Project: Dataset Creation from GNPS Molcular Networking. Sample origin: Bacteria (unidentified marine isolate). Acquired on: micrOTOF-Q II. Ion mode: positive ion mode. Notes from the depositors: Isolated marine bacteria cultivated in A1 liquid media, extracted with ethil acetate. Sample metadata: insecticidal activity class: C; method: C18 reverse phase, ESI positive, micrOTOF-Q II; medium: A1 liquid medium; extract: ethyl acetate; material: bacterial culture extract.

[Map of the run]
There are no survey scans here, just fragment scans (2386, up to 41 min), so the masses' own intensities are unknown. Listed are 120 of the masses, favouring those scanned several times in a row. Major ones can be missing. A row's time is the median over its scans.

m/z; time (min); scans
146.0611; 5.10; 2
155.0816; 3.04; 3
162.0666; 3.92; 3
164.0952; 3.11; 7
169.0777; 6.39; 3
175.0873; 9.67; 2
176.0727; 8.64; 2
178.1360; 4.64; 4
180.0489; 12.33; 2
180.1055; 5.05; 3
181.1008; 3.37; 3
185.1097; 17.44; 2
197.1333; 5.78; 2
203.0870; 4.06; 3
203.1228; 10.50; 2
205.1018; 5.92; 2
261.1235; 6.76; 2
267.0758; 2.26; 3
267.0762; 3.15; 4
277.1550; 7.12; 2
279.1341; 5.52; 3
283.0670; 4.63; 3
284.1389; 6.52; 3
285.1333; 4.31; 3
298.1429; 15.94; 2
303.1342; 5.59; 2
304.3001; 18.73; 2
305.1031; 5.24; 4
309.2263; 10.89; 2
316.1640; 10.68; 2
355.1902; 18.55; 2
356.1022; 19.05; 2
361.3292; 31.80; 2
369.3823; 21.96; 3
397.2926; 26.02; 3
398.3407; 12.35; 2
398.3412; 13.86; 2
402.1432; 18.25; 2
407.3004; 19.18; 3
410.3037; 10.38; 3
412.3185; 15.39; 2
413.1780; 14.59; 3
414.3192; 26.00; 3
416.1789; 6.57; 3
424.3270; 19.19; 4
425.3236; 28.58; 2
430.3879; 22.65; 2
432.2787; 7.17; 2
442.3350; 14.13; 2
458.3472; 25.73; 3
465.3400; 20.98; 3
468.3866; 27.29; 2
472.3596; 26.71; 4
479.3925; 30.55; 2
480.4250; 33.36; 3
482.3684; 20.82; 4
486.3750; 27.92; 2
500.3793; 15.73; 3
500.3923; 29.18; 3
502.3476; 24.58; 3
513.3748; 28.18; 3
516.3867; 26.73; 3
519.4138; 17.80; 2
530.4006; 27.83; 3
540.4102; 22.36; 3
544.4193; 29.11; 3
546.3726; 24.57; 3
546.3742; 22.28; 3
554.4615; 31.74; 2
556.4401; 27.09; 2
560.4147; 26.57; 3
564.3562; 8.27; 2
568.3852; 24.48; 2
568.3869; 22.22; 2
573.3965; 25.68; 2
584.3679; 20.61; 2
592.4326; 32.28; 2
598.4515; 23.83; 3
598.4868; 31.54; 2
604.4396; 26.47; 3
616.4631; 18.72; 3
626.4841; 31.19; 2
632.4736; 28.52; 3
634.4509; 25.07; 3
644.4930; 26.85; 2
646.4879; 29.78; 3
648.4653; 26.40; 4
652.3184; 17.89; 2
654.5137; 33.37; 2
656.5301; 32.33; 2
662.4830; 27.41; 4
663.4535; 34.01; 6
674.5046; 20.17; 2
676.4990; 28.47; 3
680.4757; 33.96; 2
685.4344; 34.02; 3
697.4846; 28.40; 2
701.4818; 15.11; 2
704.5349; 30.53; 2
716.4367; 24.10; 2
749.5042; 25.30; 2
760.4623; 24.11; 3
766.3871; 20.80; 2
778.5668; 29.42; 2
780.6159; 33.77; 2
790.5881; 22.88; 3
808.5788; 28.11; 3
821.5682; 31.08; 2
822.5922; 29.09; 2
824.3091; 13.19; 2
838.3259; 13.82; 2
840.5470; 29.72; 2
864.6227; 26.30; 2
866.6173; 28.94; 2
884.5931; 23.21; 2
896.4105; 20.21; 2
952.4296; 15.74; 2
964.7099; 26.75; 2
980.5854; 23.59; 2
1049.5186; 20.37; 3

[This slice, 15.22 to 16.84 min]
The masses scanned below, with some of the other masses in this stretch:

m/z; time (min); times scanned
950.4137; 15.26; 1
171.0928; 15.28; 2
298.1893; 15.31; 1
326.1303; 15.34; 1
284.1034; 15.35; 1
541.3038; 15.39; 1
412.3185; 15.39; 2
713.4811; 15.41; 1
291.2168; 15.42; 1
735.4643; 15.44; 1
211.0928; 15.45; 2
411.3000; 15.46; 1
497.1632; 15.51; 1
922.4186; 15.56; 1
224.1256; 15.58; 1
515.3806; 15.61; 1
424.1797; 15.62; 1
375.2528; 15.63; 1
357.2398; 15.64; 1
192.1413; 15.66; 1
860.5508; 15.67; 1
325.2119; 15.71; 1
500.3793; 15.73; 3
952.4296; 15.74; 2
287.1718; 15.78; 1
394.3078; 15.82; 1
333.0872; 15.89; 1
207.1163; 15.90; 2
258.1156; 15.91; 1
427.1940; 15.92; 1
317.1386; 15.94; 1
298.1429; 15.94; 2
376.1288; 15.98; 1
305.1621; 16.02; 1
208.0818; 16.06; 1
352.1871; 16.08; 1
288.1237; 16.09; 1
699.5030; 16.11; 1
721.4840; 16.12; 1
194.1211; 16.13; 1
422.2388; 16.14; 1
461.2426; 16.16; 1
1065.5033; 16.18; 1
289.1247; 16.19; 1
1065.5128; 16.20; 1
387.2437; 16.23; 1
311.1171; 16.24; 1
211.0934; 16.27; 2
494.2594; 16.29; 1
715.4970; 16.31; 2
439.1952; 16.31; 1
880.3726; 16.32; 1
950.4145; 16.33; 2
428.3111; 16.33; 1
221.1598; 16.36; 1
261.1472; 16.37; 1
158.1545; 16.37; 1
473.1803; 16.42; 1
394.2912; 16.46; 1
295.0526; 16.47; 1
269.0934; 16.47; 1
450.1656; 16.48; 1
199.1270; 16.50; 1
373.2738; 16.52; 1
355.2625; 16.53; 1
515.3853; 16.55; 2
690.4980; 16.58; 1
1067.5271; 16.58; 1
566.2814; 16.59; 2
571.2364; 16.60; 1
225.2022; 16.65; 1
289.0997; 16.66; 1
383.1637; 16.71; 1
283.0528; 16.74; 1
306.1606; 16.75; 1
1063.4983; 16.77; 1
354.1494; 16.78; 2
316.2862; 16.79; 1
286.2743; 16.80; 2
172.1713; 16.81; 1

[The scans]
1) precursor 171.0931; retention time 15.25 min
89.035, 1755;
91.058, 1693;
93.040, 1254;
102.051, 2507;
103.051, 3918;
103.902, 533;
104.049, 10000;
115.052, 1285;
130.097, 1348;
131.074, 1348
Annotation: Best ion formula, uncertain: C11H11N2+. This scan alone may not settle the call. Some main peaks are unassigned, so the spectrum may be mixed.

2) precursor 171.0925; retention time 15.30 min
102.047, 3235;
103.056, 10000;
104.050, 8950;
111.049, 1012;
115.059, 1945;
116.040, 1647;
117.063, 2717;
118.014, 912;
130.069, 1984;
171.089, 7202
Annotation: C11H11N2+; most likely C11H10N2 as [M+H]+. No structure assigned. This scan alone may not settle the call.
Peak assignments:
- 171.089: C11H11N2+ precursor
- 104.050: C7H6N+ (C4H5N lost)
- 103.056: C8H7+ (C3H4N2 lost)

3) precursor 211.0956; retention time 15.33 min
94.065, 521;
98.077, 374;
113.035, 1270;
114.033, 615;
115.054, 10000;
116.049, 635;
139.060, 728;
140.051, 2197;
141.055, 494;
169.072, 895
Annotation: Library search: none. Candidate ion formulas, none certain: C11H15O4+ 0.25.

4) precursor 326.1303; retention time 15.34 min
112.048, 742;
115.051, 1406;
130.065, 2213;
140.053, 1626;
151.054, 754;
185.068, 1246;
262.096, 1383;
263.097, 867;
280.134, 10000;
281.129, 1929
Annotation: Best ion formula, uncertain: C18H17FN3O2+.

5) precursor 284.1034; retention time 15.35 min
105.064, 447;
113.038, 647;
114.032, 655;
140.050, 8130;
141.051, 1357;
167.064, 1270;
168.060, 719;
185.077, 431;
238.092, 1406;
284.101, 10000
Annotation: [M+H]+ of C15H13N3O3; best candidate, uncertain: 2-(9H-pyrido[3,4-b]indole-3-carbonylamino)propanoic acid, CC(NC(=O)c1cc2c(cn1)[nH]c1ccccc12)C(=O)O. This scan alone may not settle the call.
Peak assignments:
- 284.101: C15H14N3O3+ precursor
- 140.050: C10H6N+ (C5H8N2O3 lost)
- 113.038: C9H5+ (C6H9N3O3 lost)
Chance of each structure for C15H13N3O3 [M+H]+:
- 2-(9H-pyrido[3,4-b]indole-3-carbonylamino)propanoic acid, CC(NC(=O)c1cc2c(cn1)[nH]c1ccccc12)C(=O)O 57%
- CC(NC(=O)c1nccc2c1[nH]c1ccccc12)C(=O)O (in silico) 4%
- none of these 39%

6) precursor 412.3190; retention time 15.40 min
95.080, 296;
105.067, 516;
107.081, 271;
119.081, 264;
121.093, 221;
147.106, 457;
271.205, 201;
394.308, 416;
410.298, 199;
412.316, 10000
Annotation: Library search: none. No formula scored well. Neutral losses: H2O to 394.308.

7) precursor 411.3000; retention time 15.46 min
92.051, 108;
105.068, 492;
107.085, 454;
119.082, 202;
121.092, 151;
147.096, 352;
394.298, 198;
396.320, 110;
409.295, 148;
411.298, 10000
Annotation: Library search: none. No formula scored well.

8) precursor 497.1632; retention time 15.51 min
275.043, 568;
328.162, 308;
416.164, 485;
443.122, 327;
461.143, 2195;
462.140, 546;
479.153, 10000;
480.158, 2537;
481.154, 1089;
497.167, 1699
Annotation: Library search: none. Candidate ion formulas, none certain: C27H24F3N2O4+ 0.09. Neutral losses: H2O to 479.153, 2 H2O to 461.143.

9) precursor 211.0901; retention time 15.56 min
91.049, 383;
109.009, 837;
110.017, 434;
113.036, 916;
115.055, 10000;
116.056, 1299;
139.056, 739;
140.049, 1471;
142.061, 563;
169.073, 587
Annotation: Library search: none. Candidate ion formulas, none certain: C10H15N2OS+ 0.16.

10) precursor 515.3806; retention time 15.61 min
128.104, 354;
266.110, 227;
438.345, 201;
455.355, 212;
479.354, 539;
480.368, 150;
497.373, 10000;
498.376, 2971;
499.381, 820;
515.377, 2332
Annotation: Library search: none. Candidate ion formulas, none certain: C26H51N4O6+ 0.33.

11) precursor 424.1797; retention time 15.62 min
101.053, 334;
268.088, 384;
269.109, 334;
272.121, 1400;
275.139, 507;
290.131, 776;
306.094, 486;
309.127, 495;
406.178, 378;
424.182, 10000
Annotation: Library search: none. No formula scored well.

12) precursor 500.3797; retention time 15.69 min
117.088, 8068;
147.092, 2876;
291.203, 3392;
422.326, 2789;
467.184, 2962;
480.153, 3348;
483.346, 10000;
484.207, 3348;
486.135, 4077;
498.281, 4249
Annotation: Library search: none. No formula scored well.

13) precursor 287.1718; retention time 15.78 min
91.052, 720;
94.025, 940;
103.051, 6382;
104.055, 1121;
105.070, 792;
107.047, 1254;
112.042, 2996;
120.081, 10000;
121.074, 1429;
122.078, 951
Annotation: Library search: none. Candidate ion formulas, none certain: C12H23N4O4+ 0.13.

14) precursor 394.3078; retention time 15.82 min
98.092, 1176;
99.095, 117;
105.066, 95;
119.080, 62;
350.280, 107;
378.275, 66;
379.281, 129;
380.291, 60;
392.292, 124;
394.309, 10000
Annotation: C27H40NO+; most likely C27H39NO as [M+H]+. No structure assigned.

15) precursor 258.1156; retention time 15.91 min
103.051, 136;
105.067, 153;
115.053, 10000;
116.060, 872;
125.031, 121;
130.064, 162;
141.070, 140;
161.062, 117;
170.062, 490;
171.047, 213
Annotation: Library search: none. Candidate ion formulas, none certain: C12H20NO3S+ 0.43.

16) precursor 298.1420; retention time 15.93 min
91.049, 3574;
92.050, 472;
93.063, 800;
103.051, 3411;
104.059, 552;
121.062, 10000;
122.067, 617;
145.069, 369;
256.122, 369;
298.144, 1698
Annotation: Composition C18H20NO3+; not identified further. This scan alone may not settle the call. Some main peaks are unassigned, so the spectrum may be mixed.

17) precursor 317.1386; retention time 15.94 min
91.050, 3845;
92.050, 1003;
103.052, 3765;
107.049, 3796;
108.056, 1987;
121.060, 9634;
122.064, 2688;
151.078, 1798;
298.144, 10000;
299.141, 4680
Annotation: Best ion formula, uncertain: C18H21O5+. Some main peaks are unassigned, so the spectrum may be mixed.

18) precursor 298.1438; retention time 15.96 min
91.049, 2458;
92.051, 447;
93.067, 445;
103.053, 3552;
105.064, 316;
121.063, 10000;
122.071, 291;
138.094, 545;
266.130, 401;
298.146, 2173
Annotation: Composition C18H20NO3+; not identified further.
Peak assignments:
- 121.063: C8H9O+ (C10H11NO2 lost)
- 103.053: C8H7+ (C10H13NO3 lost)

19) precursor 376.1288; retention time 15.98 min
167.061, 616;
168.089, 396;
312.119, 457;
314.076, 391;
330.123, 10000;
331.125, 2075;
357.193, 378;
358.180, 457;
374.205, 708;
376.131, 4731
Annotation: C21H18N3O4+; most likely C21H17N3O4 as [M+H]+. No structure assigned.
Peak assignments:
- 376.131: C21H18N3O4+ precursor
- 330.123: C20H16N3O2+ (CH2O2 lost)
- 167.061: C11H7N2+
Chance of each structure for C21H17N3O4 [M+H]+:
- O=C(NC(Cc1ccc(O)cc1)C(=O)O)c1cc2c(cn1)[nH]c1ccccc12 17%
- O=C(NC(Cc1ccc(O)cc1)C(=O)O)c1nccc2c1[nH]c1ccccc12 (in silico) 10%
- none of these 73%

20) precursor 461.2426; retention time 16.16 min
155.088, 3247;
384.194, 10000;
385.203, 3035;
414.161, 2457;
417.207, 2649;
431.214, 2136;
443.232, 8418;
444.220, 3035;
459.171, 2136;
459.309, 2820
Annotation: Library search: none. Candidate ion formulas, none certain: C20H37N4O6S+ 0.22. Neutral losses: H2O to 443.232.

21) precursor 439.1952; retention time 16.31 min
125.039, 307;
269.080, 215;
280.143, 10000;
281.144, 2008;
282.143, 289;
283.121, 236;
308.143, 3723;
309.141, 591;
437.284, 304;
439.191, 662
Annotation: C23H27N4O5+; most likely C23H26N4O5 as [M+H]+. No structure assigned. Likely class: Carboxylic acids and derivatives.
Peak assignments:
- 439.191: C23H27N4O5+ precursor
- 280.143: C17H18N3O+ (C6H9NO4 lost)

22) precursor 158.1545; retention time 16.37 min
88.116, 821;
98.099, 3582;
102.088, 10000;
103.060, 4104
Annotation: Best ion formula, uncertain: C9H20NO+. Some main peaks are unassigned, so the spectrum may be mixed.

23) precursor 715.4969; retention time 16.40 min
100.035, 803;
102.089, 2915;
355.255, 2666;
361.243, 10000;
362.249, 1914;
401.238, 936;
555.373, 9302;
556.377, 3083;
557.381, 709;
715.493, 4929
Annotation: [M+H]+ of C35H66N6O9; a weak lead is CCCCCCCCCC(=O)N(O)CCCCCNC(=O)CCC(=O)N(O)CCCCCNC(=O)CCC(=O)N(O)CCCCCNC(C)=O or something close to it. Likely class: Fatty Acyls.
Chance of each structure for C35H66N6O9 [M+H]+:
- CCCCCCCCCC(=O)N(O)CCCCCNC(=O)CCC(=O)N(O)CCCCCNC(=O)CCC(=O)N(O)CCCCCNC(C)=O 40%
- none of these 60%

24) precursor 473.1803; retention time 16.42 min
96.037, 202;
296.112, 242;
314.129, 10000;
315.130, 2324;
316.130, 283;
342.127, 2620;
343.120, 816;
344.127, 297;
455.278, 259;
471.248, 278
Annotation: C26H25N4O5+; most likely C26H24N4O5 as [M+H]+. No structure assigned. Likely class: Carboxylic acids and derivatives.
Peak assignments:
- 314.129: C20H16N3O+ (C6H9NO4 lost)

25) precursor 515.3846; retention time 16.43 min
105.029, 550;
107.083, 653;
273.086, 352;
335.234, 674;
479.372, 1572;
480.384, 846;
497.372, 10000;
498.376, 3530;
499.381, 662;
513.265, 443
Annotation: Best ion formula, uncertain: C31H51N2O4+.
Peak assignments:
- 497.372: C31H49N2O3+ (H2O lost)
- 335.234: C19H31N2O3+ (C12H20O lost)
- 107.083: C8H11+
- 105.029: C2H5N2O3+
Chance of each structure for C31H50N2O4 [M+H]+:
- CC1(C)CCCC2(C)C1CCC(C)(O)C2CCC(C)(O)C(O)CN1CC2CC(C1)c1cccc(=O)n1C2 7%
- CCC(C)C(=O)NC1CCC23CC24C(=O)CC2(C)C(C(C)N(C)C)C(O)CC2(C)C4CCC3C1(C)C=O 4%
- none of these 89%

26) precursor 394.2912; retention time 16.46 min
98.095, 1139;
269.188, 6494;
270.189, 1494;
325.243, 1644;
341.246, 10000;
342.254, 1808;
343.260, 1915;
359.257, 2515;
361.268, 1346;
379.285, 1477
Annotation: Best ion formula, uncertain: C23H40NO4+. This scan alone may not settle the call.
Peak assignments:
- 359.257: C23H35O3+ (H2O + NH3 lost)
- 341.246: C23H33O2+ (2 H2O + NH3 lost)
- 98.095: C6H12N+

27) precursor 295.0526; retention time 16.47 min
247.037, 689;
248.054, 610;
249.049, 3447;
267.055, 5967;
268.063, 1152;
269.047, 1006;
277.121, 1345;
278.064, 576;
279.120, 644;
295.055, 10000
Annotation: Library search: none. Candidate ion formulas, none certain: C16H11N2O2S+ 0.19. Neutral losses: CO to 267.055.

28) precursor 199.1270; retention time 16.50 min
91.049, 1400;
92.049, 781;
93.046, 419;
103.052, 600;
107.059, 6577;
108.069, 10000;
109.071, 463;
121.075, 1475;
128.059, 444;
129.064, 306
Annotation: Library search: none. Candidate ion formulas, none certain: C10H19N2S+ 0.63. Top candidate: [M+H]+ of C10H18N2S. Under C10H19N2S+: assigned ions: 121.075 C7H9N2+, 107.059 C6H7N2+, 103.052 C8H7+, 92.049 C6H6N+.

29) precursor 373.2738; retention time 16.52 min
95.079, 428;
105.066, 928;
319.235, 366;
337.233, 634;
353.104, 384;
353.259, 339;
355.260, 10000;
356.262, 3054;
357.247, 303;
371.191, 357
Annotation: Best ion formula, uncertain: C24H37O3+. Likely class: Steroids and steroid derivatives.
Peak assignments:
- 355.260: C24H35O2+ (H2O lost)

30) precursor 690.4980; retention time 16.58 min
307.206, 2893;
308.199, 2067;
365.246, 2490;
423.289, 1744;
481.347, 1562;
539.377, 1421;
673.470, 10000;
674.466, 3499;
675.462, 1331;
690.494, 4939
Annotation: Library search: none. Candidate ion formulas, none certain: C32H74N3O8P2+ 0.19. Neutral losses: NH3 to 673.470.

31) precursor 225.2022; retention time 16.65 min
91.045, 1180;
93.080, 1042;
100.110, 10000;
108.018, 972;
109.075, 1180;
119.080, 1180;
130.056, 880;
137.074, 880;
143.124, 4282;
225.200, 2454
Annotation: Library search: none. No formula scored well. Small ions: 100.110 C6H14N+.

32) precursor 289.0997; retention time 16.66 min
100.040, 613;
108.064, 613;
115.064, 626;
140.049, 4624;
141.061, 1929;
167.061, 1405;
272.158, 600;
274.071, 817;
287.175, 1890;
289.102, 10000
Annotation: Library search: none. No formula scored well. Small ions: 108.064 C3H10NO3+, 100.040 C4H6NO2+.

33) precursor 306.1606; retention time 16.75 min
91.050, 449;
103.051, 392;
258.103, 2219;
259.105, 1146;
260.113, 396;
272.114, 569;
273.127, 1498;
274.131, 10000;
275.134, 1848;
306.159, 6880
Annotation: C19H20N3O+; most likely C19H19N3O as [M+H]+. No structure assigned.
Peak assignments:
- 306.159: C19H20N3O+ precursor
- 274.131: C18H16N3+ (CH4O lost)
- 272.114: C18H14N3+
- 258.103: C17H12N3+

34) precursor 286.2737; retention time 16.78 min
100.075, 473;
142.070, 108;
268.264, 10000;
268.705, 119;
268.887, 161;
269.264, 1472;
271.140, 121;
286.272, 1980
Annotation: C17H36NO2+; most likely C17H35NO2 as [M+H]+. No structure assigned.
Peak assignments:
- 286.272: C17H36NO2+ precursor
- 268.264: C17H34NO+ (H2O lost)
- 100.075: C5H10NO+ (C12H26O lost)

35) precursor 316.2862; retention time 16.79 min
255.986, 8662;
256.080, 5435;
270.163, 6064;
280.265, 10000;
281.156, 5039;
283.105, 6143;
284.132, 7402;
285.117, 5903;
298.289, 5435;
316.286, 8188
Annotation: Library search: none. No formula scored well. Neutral losses: 2 H2O to 280.265.

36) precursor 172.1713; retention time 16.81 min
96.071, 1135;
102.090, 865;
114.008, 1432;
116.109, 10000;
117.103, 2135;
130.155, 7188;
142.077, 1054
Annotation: Composition C10H22NO+; not identified further. This scan alone may not settle the call. Some main peaks are unassigned, so the spectrum may be mixed.

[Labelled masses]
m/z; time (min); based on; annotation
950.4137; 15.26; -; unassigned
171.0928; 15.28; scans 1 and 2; probably C11H10N2 [M+H]+
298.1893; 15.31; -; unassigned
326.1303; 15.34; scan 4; tentatively C18H17FN3O2+
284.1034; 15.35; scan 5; tentatively 2-(9H-pyrido[3,4-b]indole-3-carbonylamino)propanoic acid, C15H13N3O3 [M+H]+
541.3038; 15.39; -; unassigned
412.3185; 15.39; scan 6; unassigned
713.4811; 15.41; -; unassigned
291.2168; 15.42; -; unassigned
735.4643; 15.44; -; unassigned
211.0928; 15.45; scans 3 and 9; unassigned
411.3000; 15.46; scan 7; unassigned
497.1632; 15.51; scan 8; unassigned
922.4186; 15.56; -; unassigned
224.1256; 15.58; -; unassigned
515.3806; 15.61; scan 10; unassigned
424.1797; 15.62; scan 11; unassigned
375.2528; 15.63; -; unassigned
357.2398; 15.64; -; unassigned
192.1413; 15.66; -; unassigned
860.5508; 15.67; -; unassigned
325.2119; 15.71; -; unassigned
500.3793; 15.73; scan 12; unassigned
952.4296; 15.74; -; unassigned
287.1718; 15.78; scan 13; unassigned
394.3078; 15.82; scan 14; probably C27H39NO [M+H]+
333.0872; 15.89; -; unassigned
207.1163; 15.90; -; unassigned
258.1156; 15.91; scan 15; unassigned
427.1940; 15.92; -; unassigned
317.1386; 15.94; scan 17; tentatively C18H21O5+ (the spectrum may be mixed)
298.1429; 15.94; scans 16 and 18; probably C18H20NO3+ (the spectrum may be mixed)
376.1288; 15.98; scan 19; probably C21H17N3O4 [M+H]+
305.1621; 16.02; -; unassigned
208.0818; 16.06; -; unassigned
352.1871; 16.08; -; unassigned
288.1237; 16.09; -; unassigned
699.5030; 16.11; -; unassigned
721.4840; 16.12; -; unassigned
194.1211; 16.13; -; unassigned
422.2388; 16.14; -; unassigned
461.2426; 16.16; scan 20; unassigned
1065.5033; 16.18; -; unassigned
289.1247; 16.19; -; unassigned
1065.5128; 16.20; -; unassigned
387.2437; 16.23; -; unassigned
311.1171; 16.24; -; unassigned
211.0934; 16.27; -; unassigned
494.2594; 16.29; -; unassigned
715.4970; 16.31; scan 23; tentatively CCCCCCCCCC(=O)N(O)CCCCCNC(=O)CCC(=O)N(O)CCCCCNC(=O)CCC(=O)N(O)CCCCCNC(C)=O or an isomer, C35H66N6O9 [M+H]+
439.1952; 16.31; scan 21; probably C23H26N4O5 [M+H]+
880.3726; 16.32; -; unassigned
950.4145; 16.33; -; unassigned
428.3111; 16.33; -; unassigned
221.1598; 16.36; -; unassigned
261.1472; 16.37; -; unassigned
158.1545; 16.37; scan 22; tentatively C9H20NO+ (the spectrum may be mixed)
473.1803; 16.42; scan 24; probably C26H24N4O5 [M+H]+
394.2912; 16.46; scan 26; tentatively C23H40NO4+
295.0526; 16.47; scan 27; unassigned
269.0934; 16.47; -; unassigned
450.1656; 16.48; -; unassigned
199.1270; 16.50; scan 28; unassigned
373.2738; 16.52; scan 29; tentatively C24H37O3+
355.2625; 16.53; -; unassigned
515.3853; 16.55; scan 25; tentatively C31H51N2O4+
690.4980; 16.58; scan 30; unassigned
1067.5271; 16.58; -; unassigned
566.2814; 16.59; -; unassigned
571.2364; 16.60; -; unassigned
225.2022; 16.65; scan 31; unassigned
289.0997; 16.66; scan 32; unassigned
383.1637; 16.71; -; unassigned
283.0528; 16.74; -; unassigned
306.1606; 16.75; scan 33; probably C19H19N3O [M+H]+
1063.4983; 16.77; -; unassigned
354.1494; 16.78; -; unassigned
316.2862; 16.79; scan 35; unassigned
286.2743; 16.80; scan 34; probably C17H35NO2 [M+H]+
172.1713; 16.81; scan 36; probably C10H22NO+ (the spectrum may be mixed)